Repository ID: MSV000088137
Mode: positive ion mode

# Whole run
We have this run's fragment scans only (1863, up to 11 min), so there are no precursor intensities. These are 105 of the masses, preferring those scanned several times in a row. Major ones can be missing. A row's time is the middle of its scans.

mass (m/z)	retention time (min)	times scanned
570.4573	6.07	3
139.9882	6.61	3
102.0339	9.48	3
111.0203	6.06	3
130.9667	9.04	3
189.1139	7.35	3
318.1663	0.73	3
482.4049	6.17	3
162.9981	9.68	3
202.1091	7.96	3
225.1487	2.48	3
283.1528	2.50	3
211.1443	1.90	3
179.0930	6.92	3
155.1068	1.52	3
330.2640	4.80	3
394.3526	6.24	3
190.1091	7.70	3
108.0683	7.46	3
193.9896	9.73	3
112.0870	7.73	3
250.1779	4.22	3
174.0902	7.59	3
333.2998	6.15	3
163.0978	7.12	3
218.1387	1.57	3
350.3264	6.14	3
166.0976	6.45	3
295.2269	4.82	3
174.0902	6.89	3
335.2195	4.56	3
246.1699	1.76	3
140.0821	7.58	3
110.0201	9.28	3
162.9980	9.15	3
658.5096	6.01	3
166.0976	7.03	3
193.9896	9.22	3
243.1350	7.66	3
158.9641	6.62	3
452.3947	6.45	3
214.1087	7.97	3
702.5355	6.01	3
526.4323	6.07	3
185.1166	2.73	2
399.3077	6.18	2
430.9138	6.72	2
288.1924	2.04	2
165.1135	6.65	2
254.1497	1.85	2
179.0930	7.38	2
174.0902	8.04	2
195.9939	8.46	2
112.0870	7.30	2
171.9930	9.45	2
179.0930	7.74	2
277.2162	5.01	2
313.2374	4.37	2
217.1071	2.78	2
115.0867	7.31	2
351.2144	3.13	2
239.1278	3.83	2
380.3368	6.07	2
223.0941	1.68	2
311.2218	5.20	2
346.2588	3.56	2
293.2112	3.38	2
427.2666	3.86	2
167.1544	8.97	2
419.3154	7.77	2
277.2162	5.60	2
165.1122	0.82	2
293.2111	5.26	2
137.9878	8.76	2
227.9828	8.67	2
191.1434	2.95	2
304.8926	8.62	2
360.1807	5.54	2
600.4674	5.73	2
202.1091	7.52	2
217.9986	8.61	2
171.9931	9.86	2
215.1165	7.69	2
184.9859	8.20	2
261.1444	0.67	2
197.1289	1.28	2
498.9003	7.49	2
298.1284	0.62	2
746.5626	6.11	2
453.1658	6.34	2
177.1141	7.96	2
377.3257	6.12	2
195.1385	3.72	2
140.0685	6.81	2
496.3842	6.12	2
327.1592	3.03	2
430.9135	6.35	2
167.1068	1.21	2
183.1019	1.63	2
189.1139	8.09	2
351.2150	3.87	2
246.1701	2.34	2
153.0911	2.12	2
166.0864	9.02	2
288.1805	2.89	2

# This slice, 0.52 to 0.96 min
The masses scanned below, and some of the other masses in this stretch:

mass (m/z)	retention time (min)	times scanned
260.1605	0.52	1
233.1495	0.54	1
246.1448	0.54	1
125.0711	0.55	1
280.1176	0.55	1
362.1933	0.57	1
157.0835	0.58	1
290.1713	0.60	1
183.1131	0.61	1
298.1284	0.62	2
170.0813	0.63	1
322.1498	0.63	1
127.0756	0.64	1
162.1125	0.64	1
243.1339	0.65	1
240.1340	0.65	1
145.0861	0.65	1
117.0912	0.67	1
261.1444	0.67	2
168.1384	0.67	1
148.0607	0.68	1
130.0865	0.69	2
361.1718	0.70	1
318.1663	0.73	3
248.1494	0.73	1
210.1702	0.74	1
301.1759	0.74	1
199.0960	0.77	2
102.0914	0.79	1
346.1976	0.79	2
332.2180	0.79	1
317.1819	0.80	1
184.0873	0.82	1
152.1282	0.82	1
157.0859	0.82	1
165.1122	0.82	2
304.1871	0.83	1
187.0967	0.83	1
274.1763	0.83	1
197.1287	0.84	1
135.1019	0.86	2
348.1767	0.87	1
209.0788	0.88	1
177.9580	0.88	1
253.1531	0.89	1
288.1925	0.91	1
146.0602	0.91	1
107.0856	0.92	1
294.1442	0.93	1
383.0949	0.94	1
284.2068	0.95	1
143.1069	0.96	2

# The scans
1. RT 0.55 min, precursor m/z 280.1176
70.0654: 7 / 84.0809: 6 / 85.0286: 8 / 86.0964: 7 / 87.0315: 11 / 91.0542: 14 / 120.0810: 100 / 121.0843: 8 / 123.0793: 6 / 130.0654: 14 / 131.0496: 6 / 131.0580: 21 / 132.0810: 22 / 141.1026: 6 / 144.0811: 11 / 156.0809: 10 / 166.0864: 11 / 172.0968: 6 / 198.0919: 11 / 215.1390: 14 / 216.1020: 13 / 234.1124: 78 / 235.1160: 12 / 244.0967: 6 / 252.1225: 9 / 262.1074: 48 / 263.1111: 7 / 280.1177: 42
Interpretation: The ion is C14H18NO5+.
Assigned peaks:
m/z 280.1177 precursor
m/z 262.1074 C14H16NO4+ (loss of H2O)
m/z 252.1225 C13H18NO4+ (loss of CO)
m/z 244.0967 C14H14NO3+ (loss of 2 H2O)
m/z 234.1124 C13H16NO3+ (loss of CH2O2)
m/z 216.1020 C13H14NO2+ (loss of CH2O2 + H2O)
m/z 198.0919 C13H12NO+
m/z 172.0968 C8H14NO3+ (loss of C6H4O2)
m/z 166.0864 C9H12NO2+ (loss of C5H6O3)
m/z 156.0809 C11H10N+ (loss of C3H8O5)
m/z 144.0811 C10H10N+ (loss of C4H8O5)
m/z 132.0810 C9H10N+ (loss of C5H8O5)
m/z 131.0496 C9H7O+ (loss of C5H11NO4)
m/z 130.0654 C9H8N+ (loss of C5H10O5)
m/z 120.0810 C8H10N+ (loss of C6H8O5)
m/z 91.0542 C7H7+ (loss of C7H11NO5)
m/z 86.0964 C5H12N+ (loss of C9H6O5)
m/z 85.0286 C4H5O2+ (loss of C10H13NO3)
m/z 84.0809 C5H10N+ (loss of C9H8O5)
m/z 70.0654 C4H8N+

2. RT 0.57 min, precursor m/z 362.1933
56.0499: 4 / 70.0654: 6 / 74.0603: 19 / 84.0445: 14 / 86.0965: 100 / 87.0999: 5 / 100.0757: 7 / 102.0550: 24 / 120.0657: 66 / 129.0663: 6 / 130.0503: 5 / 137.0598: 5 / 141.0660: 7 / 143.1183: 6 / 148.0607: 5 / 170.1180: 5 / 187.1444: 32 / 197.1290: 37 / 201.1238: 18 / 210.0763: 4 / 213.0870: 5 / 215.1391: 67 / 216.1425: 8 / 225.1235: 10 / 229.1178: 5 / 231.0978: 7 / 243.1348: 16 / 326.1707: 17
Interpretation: C15H28N3O7+; most likely C15H27N3O7 as [M+H]+. No structure assigned.
Assigned peaks:
m/z 326.1707 C15H24N3O5+ (loss of 2 H2O)
m/z 243.1348 C11H19N2O4+ (loss of C4H9NO3)
m/z 231.0978 C9H15N2O5+ (loss of C6H13NO2)
m/z 229.1178 C10H17N2O4+ (loss of C5H11NO3)
m/z 225.1235 C11H17N2O3+ (loss of C4H11NO4)
m/z 215.1391 C10H19N2O3+ (loss of C5H9NO4)
m/z 213.0870 C9H13N2O4+ (loss of C6H15NO3)
m/z 201.1238 C9H17N2O3+ (loss of C6H11NO4)
m/z 197.1290 C10H17N2O2+ (loss of C5H11NO5)
m/z 187.1444 C9H19N2O2+ (loss of C6H9NO5)
m/z 170.1180 C9H16NO2+ (loss of C6H12N2O5)
m/z 148.0607 C5H10NO4+
m/z 143.1183 C7H15N2O+
m/z 141.0660 C6H9N2O2+
m/z 137.0598 C8H9O2+
m/z 130.0503 C5H8NO3+
m/z 129.0663 C5H9N2O2+
m/z 120.0657 C4H10NO3+
m/z 102.0550 C4H8NO2+
m/z 100.0757 C5H10NO+
m/z 86.0965 C5H12N+
m/z 84.0445 C4H6NO+
m/z 74.0603 C3H8NO+
m/z 70.0654 C4H8N+
m/z 56.0499 C3H6N+
Possible structures for C15H27N3O7 [M+H]+ (probability):
Leu-Thr-Glu, CC(C)CC(N)C(=O)NC(C(=O)NC(CCC(=O)O)C(=O)O)C(C)O: 12%
Ile-Thr-Glu, CCC(C)C(N)C(=O)NC(C(=O)NC(CCC(=O)O)C(=O)O)C(C)O: 9%
something else: 79%

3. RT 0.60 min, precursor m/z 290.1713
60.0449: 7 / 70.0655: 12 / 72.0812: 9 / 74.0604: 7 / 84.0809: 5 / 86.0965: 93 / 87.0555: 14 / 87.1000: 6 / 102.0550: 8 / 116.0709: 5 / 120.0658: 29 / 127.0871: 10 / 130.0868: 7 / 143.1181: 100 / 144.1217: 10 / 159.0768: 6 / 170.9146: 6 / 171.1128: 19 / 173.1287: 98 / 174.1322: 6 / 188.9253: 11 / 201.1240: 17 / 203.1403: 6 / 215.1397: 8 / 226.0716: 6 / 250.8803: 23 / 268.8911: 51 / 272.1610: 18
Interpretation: C12H24N3O5+; most likely C12H23N3O5 as [M+H]+. No structure assigned. Class: Carboxylic acids and derivatives.
Assigned peaks:
m/z 272.1610 C12H22N3O4+ (loss of H2O)
m/z 215.1397 C10H19N2O3+ (loss of C2H5NO2)
m/z 201.1240 C9H17N2O3+ (loss of C3H7NO2)
m/z 173.1287 C8H17N2O2+ (loss of C4H7NO3)
m/z 171.1128 C8H15N2O2+ (loss of C4H9NO3)
m/z 159.0768 C6H11N2O3+ (loss of C6H13NO2)
m/z 143.1181 C7H15N2O+ (loss of C5H9NO4)
m/z 130.0868 C6H12NO2+ (loss of C6H12N2O3)
m/z 127.0871 C6H11N2O+ (loss of C6H13NO4)
m/z 120.0658 C4H10NO3+ (loss of C8H14N2O2)
m/z 116.0709 C5H10NO2+ (loss of C7H14N2O3)
m/z 102.0550 C4H8NO2+ (loss of C8H16N2O3)
m/z 87.0555 C3H7N2O+
m/z 86.0965 C5H12N+
m/z 84.0809 C5H10N+
m/z 74.0604 C3H8NO+
m/z 72.0812 C4H10N+
m/z 70.0655 C4H8N+
m/z 60.0449 C2H6NO+
Possible structures for C12H23N3O5 [M+H]+ (probability):
Leu-Ser-Ala, CC(C)CC(N)C(=O)NC(CO)C(=O)NC(C)C(=O)O: 8%
Ser-Leu-Ala, CC(C)CC(NC(=O)C(N)CO)C(=O)NC(C)C(=O)O: 7%
Gly-Leu-Thr, CC(C)CC(NC(=O)CN)C(=O)NC(C(=O)O)C(C)O: 6%
something else: 79%

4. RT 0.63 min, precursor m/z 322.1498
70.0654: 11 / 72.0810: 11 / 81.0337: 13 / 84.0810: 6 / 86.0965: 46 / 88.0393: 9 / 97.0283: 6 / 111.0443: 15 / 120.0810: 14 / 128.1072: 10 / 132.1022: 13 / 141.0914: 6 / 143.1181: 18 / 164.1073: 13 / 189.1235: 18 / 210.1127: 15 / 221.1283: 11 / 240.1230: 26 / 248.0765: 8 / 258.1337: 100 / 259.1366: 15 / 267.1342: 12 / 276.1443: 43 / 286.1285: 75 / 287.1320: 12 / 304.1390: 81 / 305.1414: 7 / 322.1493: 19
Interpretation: C13H24NO8+; most likely C13H23NO8 as [M+H]+. No structure assigned.
Assigned peaks:
m/z 322.1493 precursor
m/z 304.1390 C13H22NO7+ (loss of H2O)
m/z 286.1285 C13H20NO6+ (loss of 2 H2O)
m/z 276.1443 C12H22NO6+ (loss of CH2O2)
m/z 258.1337 C12H20NO5+ (loss of CH2O2 + H2O)
m/z 248.0765 C9H14NO7+ (loss of C4H10O)
m/z 240.1230 C12H18NO4+
m/z 210.1127 C11H16NO3+
m/z 164.1073 C10H14NO+
m/z 141.0914 C8H13O2+ (loss of C5H11NO6)
m/z 132.1022 C6H14NO2+ (loss of C7H10O6)
m/z 128.1072 C7H14NO+ (loss of C6H10O7)
m/z 120.0810 C8H10N+
m/z 111.0443 C6H7O2+
m/z 97.0283 C5H5O2+
m/z 88.0393 C3H6NO2+
m/z 86.0965 C5H12N+
m/z 84.0810 C5H10N+
m/z 81.0337 C5H5O+
m/z 72.0810 C4H10N+
m/z 70.0654 C4H8N+

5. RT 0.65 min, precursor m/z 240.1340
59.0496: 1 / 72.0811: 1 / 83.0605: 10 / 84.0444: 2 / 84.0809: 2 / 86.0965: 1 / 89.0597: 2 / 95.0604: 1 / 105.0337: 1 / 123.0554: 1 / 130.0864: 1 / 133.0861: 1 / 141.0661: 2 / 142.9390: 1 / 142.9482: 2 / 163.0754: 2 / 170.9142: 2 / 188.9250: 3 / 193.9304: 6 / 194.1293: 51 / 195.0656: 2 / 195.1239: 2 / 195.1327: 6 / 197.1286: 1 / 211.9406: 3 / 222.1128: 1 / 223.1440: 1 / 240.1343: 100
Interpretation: C11H18N3O3+; most likely C11H17N3O3 as [M+H]+. No structure assigned.
Assigned peaks:
m/z 240.1343 precursor
m/z 194.1293 C10H16N3O+ (loss of CH2O2)
m/z 141.0661 C6H9N2O2+ (loss of C5H9NO)
m/z 84.0444 C4H6NO+ (loss of C7H12N2O2)
m/z 83.0605 C4H7N2+ (loss of C7H11NO3)

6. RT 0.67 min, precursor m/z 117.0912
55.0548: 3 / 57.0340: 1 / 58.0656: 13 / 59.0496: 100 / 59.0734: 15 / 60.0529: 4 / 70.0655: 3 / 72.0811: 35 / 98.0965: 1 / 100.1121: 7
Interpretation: The ion is C6H13O2+.
Assigned peaks:
m/z 59.0496 C3H7O+ (loss of C3H6O)

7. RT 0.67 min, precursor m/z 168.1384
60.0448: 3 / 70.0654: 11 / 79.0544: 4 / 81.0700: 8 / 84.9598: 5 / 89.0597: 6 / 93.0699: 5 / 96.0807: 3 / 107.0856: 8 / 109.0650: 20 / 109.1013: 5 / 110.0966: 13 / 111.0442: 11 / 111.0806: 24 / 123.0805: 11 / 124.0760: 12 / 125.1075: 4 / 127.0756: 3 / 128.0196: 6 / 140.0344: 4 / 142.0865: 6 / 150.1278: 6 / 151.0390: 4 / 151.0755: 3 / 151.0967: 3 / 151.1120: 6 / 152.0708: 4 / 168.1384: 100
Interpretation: The ion is C10H18NO+.
Assigned peaks:
m/z 168.1384 precursor
m/z 151.1120 C10H15O+ (loss of NH3)
m/z 150.1278 C10H16N+ (loss of H2O)
m/z 124.0760 C7H10NO+ (loss of C3H8)
m/z 123.0805 C8H11O+ (loss of C2H7N)
m/z 111.0806 C7H11O+ (loss of C3H7N)
m/z 110.0966 C7H12N+ (loss of C3H6O)
m/z 109.1013 C8H13+ (loss of C2H5NO)
m/z 109.0650 C7H9O+ (loss of C3H9N)
m/z 107.0856 C8H11+ (loss of C2H7NO)
m/z 96.0807 C6H10N+ (loss of C4H8O)
m/z 93.0699 C7H9+ (loss of C3H9NO)
m/z 81.0700 C6H9+ (loss of C4H9NO)
m/z 79.0544 C6H7+ (loss of C4H11NO)
m/z 70.0654 C4H8N+ (loss of C6H10O)
m/z 60.0448 C2H6NO+ (loss of C8H12)

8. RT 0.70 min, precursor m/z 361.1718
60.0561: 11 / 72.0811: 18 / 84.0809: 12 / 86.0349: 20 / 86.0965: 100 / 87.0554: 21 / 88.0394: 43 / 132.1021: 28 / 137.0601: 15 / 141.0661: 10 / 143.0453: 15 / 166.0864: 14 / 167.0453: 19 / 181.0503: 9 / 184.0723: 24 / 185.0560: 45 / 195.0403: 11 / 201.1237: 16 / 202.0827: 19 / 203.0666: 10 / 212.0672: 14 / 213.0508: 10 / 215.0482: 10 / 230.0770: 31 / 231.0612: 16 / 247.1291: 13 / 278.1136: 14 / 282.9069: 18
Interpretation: C14H25N4O7+; most likely C14H24N4O7 as [M+H]+. No structure assigned.
Assigned peaks:
m/z 278.1136 C13H16N3O4+
m/z 247.1291 C10H19N2O5+ (loss of C4H6N2O2)
m/z 231.0612 C8H11N2O6+ (loss of C6H14N2O)
m/z 230.0770 C8H12N3O5+ (loss of C6H13NO2)
m/z 213.0508 C8H9N2O5+ (loss of C6H16N2O2)
m/z 212.0672 C8H10N3O4+ (loss of C6H15NO3)
m/z 203.0666 C7H11N2O5+ (loss of C7H14N2O2)
m/z 202.0827 C7H12N3O4+ (loss of C7H13NO3)
m/z 201.1237 C9H17N2O3+ (loss of C5H8N2O4)
m/z 195.0403 C8H7N2O4+
m/z 185.0560 C7H9N2O4+ (loss of C7H16N2O3)
m/z 167.0453 C7H7N2O3+ (loss of C7H18N2O4)
m/z 166.0864 C9H12NO2+ (loss of C5H13N3O5)
m/z 143.0453 C5H7N2O3+
m/z 141.0661 C6H9N2O2+
m/z 137.0601 C8H9O2+
m/z 132.1021 C6H14NO2+
m/z 88.0394 C3H6NO2+
m/z 87.0554 C3H7N2O+
m/z 86.0965 C5H12N+
m/z 84.0809 C5H10N+
m/z 72.0811 C4H10N+

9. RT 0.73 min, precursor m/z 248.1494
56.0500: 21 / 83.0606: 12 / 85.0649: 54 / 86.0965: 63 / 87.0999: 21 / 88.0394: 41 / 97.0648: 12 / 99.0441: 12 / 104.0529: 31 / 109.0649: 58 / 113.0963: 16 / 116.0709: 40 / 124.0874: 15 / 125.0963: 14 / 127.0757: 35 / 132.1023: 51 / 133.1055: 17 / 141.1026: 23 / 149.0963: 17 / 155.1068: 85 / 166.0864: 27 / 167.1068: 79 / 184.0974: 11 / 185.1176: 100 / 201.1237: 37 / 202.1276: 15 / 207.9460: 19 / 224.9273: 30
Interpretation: The ion is C11H22NO5+.
Assigned peaks:
m/z 185.1176 C10H17O3+ (loss of CH5NO2)
m/z 184.0974 C9H14NO3+
m/z 167.1068 C10H15O2+
m/z 166.0864 C9H12NO2+
m/z 155.1068 C9H15O2+ (loss of C2H7NO3)
m/z 149.0963 C10H13O+
m/z 127.0757 C7H11O2+ (loss of C4H11NO3)
m/z 125.0963 C8H13O+ (loss of C3H9NO4)
m/z 113.0963 C7H13O+ (loss of C4H9NO4)
m/z 109.0649 C7H9O+
m/z 99.0441 C5H7O2+ (loss of C6H15NO3)
m/z 97.0648 C6H9O+ (loss of C5H13NO4)
m/z 85.0649 C5H9O+ (loss of C6H13NO4)

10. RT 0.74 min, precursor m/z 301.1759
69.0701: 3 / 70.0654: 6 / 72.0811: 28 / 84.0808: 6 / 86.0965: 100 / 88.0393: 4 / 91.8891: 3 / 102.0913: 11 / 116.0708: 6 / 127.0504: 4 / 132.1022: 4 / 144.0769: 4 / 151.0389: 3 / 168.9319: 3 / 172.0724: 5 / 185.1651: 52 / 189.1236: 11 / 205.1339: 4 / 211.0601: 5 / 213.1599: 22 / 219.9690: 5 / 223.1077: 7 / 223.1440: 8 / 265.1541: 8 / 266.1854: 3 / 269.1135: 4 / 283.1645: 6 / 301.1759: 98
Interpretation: The ion is C14H25N2O5+.
Assigned peaks:
m/z 301.1759 precursor
m/z 283.1645 C14H23N2O4+ (loss of H2O)
m/z 265.1541 C14H21N2O3+ (loss of 2 H2O)
m/z 223.1440 C12H19N2O2+ (loss of C2H6O3)
m/z 223.1077 C11H15N2O3+
m/z 213.1599 C11H21N2O2+ (loss of C3H4O3)
m/z 205.1339 C12H17N2O+
m/z 189.1236 C8H17N2O3+ (loss of C6H8O2)
m/z 185.1651 C10H21N2O+ (loss of C4H4O4)
m/z 132.1022 C6H14NO2+ (loss of C8H11NO3)
m/z 127.0504 C5H7N2O2+ (loss of C9H18O3)
m/z 116.0708 C5H10NO2+ (loss of C9H15NO3)
m/z 102.0913 C5H12NO+ (loss of C9H13NO4)
m/z 88.0393 C3H6NO2+
m/z 86.0965 C5H12N+
m/z 84.0808 C5H10N+
m/z 72.0811 C4H10N+
m/z 70.0654 C4H8N+

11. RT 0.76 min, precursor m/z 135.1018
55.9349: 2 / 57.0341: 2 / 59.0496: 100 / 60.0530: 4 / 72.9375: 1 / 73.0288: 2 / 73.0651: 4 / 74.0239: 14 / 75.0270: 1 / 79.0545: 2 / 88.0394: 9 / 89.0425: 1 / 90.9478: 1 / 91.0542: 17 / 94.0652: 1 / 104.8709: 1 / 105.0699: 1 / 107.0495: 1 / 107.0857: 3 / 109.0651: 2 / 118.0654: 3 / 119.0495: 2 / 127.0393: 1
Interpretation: C6H15O3+; most likely C6H14O3 as [M+H]+. No structure assigned. Class: Organooxygen compounds.
Assigned peaks:
m/z 59.0496 C3H7O+ (loss of C3H8O2)

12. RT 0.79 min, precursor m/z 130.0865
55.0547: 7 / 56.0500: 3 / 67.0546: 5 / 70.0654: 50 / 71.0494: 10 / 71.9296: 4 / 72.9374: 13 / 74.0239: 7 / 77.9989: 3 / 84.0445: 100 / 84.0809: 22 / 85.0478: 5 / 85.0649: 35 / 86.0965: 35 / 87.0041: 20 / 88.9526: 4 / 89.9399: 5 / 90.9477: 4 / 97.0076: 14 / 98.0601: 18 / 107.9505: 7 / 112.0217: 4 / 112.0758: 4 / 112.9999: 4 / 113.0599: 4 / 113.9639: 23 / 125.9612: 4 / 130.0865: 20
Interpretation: The ion is C6H12NO2+. Possibly formed in the source.
Assigned peaks:
m/z 130.0865 precursor
m/z 113.0599 C6H9O2+ (loss of NH3)
m/z 112.0758 C6H10NO+ (loss of H2O)
m/z 98.0601 C5H8NO+ (loss of CH4O)
m/z 86.0965 C5H12N+ (loss of CO2)
m/z 85.0649 C5H9O+ (loss of CH3NO)
m/z 84.0809 C5H10N+ (loss of CH2O2)
m/z 84.0445 C4H6NO+ (loss of C2H6O)
m/z 74.0239 C2H4NO2+ (loss of C4H8)
m/z 71.0494 C4H7O+ (loss of C2H5NO)
m/z 70.0654 C4H8N+ (loss of C2H4O2)
m/z 67.0546 C5H7+ (loss of CH5NO2)
m/z 55.0547 C4H7+ (loss of C2H5NO2)

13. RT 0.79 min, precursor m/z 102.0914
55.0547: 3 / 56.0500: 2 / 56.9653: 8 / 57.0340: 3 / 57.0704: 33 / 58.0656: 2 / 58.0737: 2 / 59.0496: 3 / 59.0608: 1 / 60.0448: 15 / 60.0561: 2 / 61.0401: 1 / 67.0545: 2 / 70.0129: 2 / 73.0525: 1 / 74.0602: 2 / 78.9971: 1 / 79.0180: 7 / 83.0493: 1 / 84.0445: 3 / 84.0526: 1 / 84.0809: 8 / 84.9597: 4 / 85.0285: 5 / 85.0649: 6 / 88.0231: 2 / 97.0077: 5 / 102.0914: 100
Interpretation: The ion is C5H12NO+.
Assigned peaks:
m/z 102.0914 precursor
m/z 85.0649 C5H9O+ (loss of NH3)
m/z 84.0809 C5H10N+ (loss of H2O)
m/z 74.0602 C3H8NO+ (loss of C2H4)
m/z 67.0545 C5H7+ (loss of H2O + NH3)
m/z 60.0448 C2H6NO+ (loss of C3H6)
m/z 59.0496 C3H7O+ (loss of C2H5N)
m/z 58.0656 C3H8N+ (loss of C2H4O)
m/z 57.0704 C4H9+ (loss of CH3NO)
m/z 57.0340 C3H5O+ (loss of C2H7N)
m/z 56.0500 C3H6N+ (loss of C2H6O)
m/z 55.0547 C4H7+ (loss of CH5NO)

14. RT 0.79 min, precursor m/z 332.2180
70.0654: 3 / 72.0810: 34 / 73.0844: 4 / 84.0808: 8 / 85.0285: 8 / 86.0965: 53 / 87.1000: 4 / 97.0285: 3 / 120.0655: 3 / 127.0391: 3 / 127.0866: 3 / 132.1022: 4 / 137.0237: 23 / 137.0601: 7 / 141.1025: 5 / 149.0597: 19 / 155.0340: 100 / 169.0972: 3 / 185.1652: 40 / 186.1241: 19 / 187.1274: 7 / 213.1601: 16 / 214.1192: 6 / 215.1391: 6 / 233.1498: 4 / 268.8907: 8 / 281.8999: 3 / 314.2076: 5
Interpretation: C15H30N3O5+; most likely C15H29N3O5 as [M+H]+. No structure assigned.
Assigned peaks:
m/z 314.2076 C15H28N3O4+ (loss of H2O)
m/z 215.1391 C10H19N2O3+ (loss of C5H11NO2)
m/z 214.1192 C9H16N3O3+ (loss of C6H14O2)
m/z 213.1601 C11H21N2O2+ (loss of C4H9NO3)
m/z 186.1241 C8H16N3O2+ (loss of C7H14O3)
m/z 185.1652 C10H21N2O+ (loss of C5H9NO4)
m/z 155.0340 C7H7O4+
m/z 149.0597 C9H9O2+
m/z 141.1025 C7H13N2O+ (loss of C8H17NO4)
m/z 137.0601 C8H9O2+
m/z 137.0237 C7H5O3+
m/z 86.0965 C5H12N+
m/z 85.0285 C4H5O2+
m/z 84.0808 C5H10N+
m/z 72.0810 C4H10N+
Possible structures for C15H29N3O5 [M+H]+ (probability):
Val-Ile-Thr, CCC(C)C(NC(=O)C(N)C(C)C)C(=O)NC(C(=O)O)C(C)O: 5%
Val-Leu-Thr, CC(C)CC(NC(=O)C(N)C(C)C)C(=O)NC(C(=O)O)C(C)O: 5%
something else: 90%

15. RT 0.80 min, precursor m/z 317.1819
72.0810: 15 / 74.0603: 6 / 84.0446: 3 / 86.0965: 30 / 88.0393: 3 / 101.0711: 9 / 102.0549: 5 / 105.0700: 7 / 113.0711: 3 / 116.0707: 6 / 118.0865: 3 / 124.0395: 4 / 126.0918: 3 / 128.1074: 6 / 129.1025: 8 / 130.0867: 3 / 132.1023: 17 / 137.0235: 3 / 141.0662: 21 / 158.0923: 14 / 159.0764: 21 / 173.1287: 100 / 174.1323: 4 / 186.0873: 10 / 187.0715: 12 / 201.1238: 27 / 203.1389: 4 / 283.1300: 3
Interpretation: C13H25N4O5+; most likely C13H24N4O5 as [M+H]+. No structure assigned.
Assigned peaks:
m/z 201.1238 C9H17N2O3+ (loss of C4H8N2O2)
m/z 187.0715 C7H11N2O4+ (loss of C6H14N2O)
m/z 186.0873 C7H12N3O3+ (loss of C6H13NO2)
m/z 173.1287 C8H17N2O2+ (loss of C5H8N2O3)
m/z 159.0764 C6H11N2O3+ (loss of C7H14N2O2)
m/z 158.0923 C6H12N3O2+ (loss of C7H13NO3)
m/z 141.0662 C6H9N2O2+ (loss of C7H16N2O3)
m/z 132.1023 C6H14NO2+ (loss of C7H11N3O3)
m/z 129.1025 C6H13N2O+ (loss of C7H12N2O4)
m/z 128.1074 C7H14NO+ (loss of C6H11N3O4)
m/z 124.0395 C6H6NO2+ (loss of C7H19N3O3)
m/z 116.0707 C5H10NO2+
m/z 105.0700 C8H9+
m/z 102.0549 C4H8NO2+
m/z 101.0711 C4H9N2O+
m/z 86.0965 C5H12N+
m/z 74.0603 C3H8NO+
m/z 72.0810 C4H10N+
Possible structures for C13H24N4O5 [M+H]+ (probability):
Gln-Gly-Leu, CC(C)CC(NC(=O)CNC(=O)C(N)CCC(N)=O)C(=O)O: 5%
Gln-Gly-Ile, CCC(C)C(NC(=O)CNC(=O)C(N)CCC(N)=O)C(=O)O: 5%
something else: 90%

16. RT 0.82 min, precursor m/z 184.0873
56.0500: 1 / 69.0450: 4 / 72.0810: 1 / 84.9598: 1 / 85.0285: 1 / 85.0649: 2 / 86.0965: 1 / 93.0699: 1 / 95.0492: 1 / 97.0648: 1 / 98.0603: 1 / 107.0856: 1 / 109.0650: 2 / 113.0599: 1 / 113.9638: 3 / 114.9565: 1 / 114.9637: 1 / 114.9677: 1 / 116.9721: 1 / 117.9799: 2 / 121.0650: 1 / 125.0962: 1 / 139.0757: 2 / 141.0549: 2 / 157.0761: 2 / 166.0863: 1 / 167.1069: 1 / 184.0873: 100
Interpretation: Mass differences fit HCN to 157.0761. Small ions: 157.0761 C10H9N2+, 121.0650 C8H9O+, 109.0650 C7H9O+, 107.0856 C8H11+, 93.0699 C7H9+, 72.0810 C4H10N+, 56.0500 C3H6N+.

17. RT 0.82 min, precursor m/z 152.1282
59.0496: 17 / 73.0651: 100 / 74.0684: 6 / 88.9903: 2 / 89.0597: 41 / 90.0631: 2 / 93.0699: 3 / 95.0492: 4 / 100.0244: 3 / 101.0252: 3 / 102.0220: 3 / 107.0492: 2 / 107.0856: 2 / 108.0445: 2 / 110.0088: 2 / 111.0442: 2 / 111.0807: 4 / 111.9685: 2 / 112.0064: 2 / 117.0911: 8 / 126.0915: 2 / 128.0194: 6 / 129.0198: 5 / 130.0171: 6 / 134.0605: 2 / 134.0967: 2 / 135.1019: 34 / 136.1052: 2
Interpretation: Elutes with scan 11, and the two masses fit one molecule, C6H14O3, as [M+H]+ there and [M+NH4]+ here. Tentatively 2-(2-Ethoxyethoxy)ethanol, CCOCCOCCO (C6H14O3, [M+NH4]+).
Assigned peaks:
m/z 135.1019 C6H15O3+ (loss of NH3)
m/z 117.0911 C6H13O2+ (loss of H2O + NH3)
m/z 89.0597 C4H9O2+
m/z 73.0651 C4H9O+
m/z 59.0496 C3H7O+
Possible structures for C6H14O3 [M+NH4]+ (probability):
2-(2-Ethoxyethoxy)ethanol, CCOCCOCCO: 70%
something else: 30%

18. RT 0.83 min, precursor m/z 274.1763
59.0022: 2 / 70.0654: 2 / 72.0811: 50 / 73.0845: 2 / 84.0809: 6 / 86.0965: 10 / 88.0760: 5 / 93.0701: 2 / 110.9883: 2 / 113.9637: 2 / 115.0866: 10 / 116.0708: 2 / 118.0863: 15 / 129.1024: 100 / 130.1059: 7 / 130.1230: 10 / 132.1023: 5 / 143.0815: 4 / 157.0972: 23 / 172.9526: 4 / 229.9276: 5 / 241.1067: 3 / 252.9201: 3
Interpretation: C12H24N3O4+; most likely C12H23N3O4 as [M+H]+. No structure assigned.
Assigned peaks:
m/z 157.0972 C7H13N2O2+ (loss of C5H11NO2)
m/z 143.0815 C6H11N2O2+ (loss of C6H13NO2)
m/z 132.1023 C6H14NO2+ (loss of C6H10N2O2)
m/z 130.1230 C7H16NO+ (loss of C5H8N2O3)
m/z 129.1024 C6H13N2O+ (loss of C6H11NO3)
m/z 118.0863 C5H12NO2+ (loss of C7H12N2O2)
m/z 115.0866 C5H11N2O+ (loss of C7H13NO3)
m/z 88.0760 C4H10NO+ (loss of C8H14N2O3)
m/z 86.0965 C5H12N+ (loss of C7H12N2O4)
m/z 84.0809 C5H10N+ (loss of C7H14N2O4)
m/z 72.0811 C4H10N+
Possible structures for C12H23N3O4 [M+H]+ (probability):
Gly-Val-Val, CC(C)C(NC(=O)C(NC(=O)CN)C(C)C)C(=O)O: 45%
Val-Gly-Val, CC(C)C(N)C(=O)NCC(=O)NC(C(=O)O)C(C)C: 5%
something else: 50%

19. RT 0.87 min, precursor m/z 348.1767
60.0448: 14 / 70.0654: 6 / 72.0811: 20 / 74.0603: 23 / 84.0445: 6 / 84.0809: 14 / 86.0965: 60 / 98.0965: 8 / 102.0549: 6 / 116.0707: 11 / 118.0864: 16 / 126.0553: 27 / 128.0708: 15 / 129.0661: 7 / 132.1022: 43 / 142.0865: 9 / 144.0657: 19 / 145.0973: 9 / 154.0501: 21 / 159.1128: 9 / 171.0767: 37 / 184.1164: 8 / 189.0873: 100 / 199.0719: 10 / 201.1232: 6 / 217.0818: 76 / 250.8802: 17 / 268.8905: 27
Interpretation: C14H26N3O7+; most likely C14H25N3O7 as [M+H]+. No structure assigned.
Assigned peaks:
m/z 217.0818 C8H13N2O5+ (loss of C6H13NO2)
m/z 201.1232 C9H17N2O3+ (loss of C5H9NO4)
m/z 199.0719 C8H11N2O4+ (loss of C6H15NO3)
m/z 189.0873 C7H13N2O4+ (loss of C7H13NO3)
m/z 171.0767 C7H11N2O3+ (loss of C7H15NO4)
m/z 159.1128 C7H15N2O2+ (loss of C7H11NO5)
m/z 154.0501 C7H8NO3+ (loss of C7H18N2O4)
m/z 145.0973 C6H13N2O2+
m/z 144.0657 C6H10NO3+
m/z 142.0865 C7H12NO2+
m/z 132.1022 C6H14NO2+
m/z 129.0661 C5H9N2O2+
m/z 128.0708 C6H10NO2+
m/z 126.0553 C6H8NO2+
m/z 118.0864 C5H12NO2+
m/z 116.0707 C5H10NO2+
m/z 102.0549 C4H8NO2+
m/z 98.0965 C6H12N+
m/z 86.0965 C5H12N+
m/z 84.0809 C5H10N+
m/z 84.0445 C4H6NO+
m/z 74.0603 C3H8NO+
m/z 72.0811 C4H10N+
m/z 70.0654 C4H8N+
m/z 60.0448 C2H6NO+

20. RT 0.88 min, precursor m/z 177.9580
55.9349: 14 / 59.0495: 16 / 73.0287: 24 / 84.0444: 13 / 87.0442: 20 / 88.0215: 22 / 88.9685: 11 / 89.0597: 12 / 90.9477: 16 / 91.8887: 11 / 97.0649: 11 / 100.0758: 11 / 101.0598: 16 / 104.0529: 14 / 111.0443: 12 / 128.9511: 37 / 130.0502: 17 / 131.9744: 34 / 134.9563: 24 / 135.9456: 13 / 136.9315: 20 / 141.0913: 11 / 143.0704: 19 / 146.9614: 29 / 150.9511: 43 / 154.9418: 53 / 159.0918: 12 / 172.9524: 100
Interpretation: Reads as inorganic or metal-containing ion. This scan alone may not settle the call.

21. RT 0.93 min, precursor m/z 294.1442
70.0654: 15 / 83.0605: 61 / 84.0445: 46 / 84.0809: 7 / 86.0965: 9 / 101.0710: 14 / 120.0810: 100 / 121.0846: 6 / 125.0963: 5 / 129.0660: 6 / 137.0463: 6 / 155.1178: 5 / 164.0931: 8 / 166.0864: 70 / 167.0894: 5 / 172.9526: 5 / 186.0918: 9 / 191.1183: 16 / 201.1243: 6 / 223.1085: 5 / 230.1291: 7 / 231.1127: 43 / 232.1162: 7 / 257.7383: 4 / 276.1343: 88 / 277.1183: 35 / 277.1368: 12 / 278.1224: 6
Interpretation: [M+H]+ of C14H19N3O4; a weak lead is Gln-Phe, NC(=O)CCC(N)C(=O)NC(Cc1ccccc1)C(=O)O or something close to it.
Assigned peaks:
m/z 277.1183 C14H17N2O4+ (loss of NH3)
m/z 276.1343 C14H18N3O3+ (loss of H2O)
m/z 231.1127 C13H15N2O2+ (loss of CH5NO2)
m/z 230.1291 C13H16N3O+ (loss of CH2O2 + H2O)
m/z 223.1085 C11H15N2O3+ (loss of C3H5NO)
m/z 201.1243 C9H17N2O3+ (loss of C5H3NO)
m/z 191.1183 C11H15N2O+ (loss of C3H5NO3)
m/z 186.0918 C12H12NO+ (loss of C2H8N2O3)
m/z 166.0864 C9H12NO2+ (loss of C5H8N2O2)
m/z 155.1178 C8H15N2O+ (loss of C6H5NO3)
m/z 129.0660 C5H9N2O2+ (loss of C9H11NO2)
m/z 125.0963 C8H13O+ (loss of C6H7N3O3)
m/z 120.0810 C8H10N+ (loss of C6H10N2O4)
m/z 101.0710 C4H9N2O+ (loss of C10H11NO3)
m/z 86.0965 C5H12N+
m/z 84.0809 C5H10N+
m/z 84.0445 C4H6NO+
m/z 83.0605 C4H7N2+
m/z 70.0654 C4H8N+

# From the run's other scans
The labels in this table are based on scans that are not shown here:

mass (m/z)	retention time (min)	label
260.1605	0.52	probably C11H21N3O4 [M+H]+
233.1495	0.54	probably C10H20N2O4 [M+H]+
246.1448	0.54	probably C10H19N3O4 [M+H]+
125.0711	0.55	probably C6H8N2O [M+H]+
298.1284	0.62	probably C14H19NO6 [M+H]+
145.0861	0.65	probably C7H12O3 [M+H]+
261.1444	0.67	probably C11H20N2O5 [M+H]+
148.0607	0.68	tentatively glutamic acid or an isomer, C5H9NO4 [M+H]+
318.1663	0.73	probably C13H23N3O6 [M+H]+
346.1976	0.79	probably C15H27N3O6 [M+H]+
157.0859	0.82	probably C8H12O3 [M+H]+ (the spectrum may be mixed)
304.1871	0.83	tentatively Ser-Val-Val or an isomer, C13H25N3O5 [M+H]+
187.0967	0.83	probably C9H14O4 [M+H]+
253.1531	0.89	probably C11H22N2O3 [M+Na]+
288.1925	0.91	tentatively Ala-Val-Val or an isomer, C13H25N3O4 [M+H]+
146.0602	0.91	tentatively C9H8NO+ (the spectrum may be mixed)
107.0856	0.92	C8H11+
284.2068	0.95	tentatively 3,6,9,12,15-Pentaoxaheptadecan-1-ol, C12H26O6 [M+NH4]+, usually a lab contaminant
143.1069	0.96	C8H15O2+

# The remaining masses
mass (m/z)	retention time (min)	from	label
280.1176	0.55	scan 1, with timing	probably [M+H-H2O]+ of the molecule that gives 298.1284 (C14H19NO6)
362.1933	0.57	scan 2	probably C15H27N3O7 [M+H]+
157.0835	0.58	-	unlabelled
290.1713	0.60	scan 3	probably C12H23N3O5 [M+H]+
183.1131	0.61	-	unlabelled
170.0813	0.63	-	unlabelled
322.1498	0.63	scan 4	probably C13H23NO8 [M+H]+
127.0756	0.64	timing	probably [M+H-H2O]+ of the molecule that gives 145.0861 (C7H12O3)
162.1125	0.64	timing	probably [M+NH4]+ of the molecule that gives 145.0861 (C7H12O3)
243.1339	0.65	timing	probably [M+H-H2O]+ of the molecule that gives 261.1444 (C11H20N2O5)
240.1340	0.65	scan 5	probably C11H17N3O3 [M+H]+
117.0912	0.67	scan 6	C6H13O2+
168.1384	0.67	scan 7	C10H18NO+
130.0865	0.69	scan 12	C6H12NO2+
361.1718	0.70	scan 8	probably C14H24N4O7 [M+H]+
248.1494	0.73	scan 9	C11H22NO5+
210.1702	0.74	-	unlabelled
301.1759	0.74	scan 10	C14H25N2O5+
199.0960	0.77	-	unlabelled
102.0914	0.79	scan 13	C5H12NO+
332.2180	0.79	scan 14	probably C15H29N3O5 [M+H]+
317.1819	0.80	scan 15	probably C13H24N4O5 [M+H]+
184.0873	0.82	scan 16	unlabelled
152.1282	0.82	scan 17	tentatively 2-(2-Ethoxyethoxy)ethanol, C6H14O3 [M+NH4]+, usually a lab contaminant
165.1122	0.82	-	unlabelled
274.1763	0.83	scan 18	probably C12H23N3O4 [M+H]+
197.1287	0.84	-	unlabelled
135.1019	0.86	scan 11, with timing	probably [M+H]+ of the molecule that gives 152.1282 (tentatively 2-(2-Ethoxyethoxy)ethanol), usually a lab contaminant
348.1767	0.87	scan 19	probably C14H25N3O7 [M+H]+
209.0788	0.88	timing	probably [M+Na]+ of the molecule that gives 187.0967 (C9H14O4)
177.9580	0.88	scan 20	probably an inorganic or metal-containing ion
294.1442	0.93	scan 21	tentatively Gln-Phe or an isomer, C14H19N3O4 [M+H]+
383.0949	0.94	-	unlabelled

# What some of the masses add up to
- At 0.62 min, 2 masses probably come from one molecule, C14H19NO6: 298.1284 [M+H]+ and 280.1176 [M+H-H2O]+.
- At 0.65 min, 3 masses probably come from one molecule, C7H12O3: 145.0861 [M+H]+, 162.1125 [M+NH4]+ and 127.0756 [M+H-H2O]+.
- At 0.67 min, 2 masses probably come from one molecule, C11H20N2O5: 261.1444 [M+H]+ and 243.1339 [M+H-H2O]+.
- At 0.82 min, 2 masses probably come from one molecule, tentatively 2-(2-Ethoxyethoxy)ethanol (C6H14O3), usually a lab contaminant: 152.1282 [M+NH4]+ and 135.1019 [M+H]+.
- At 0.83 min, 2 masses probably come from one molecule, C9H14O4: 187.0967 [M+H]+ and 209.0788 [M+Na]+.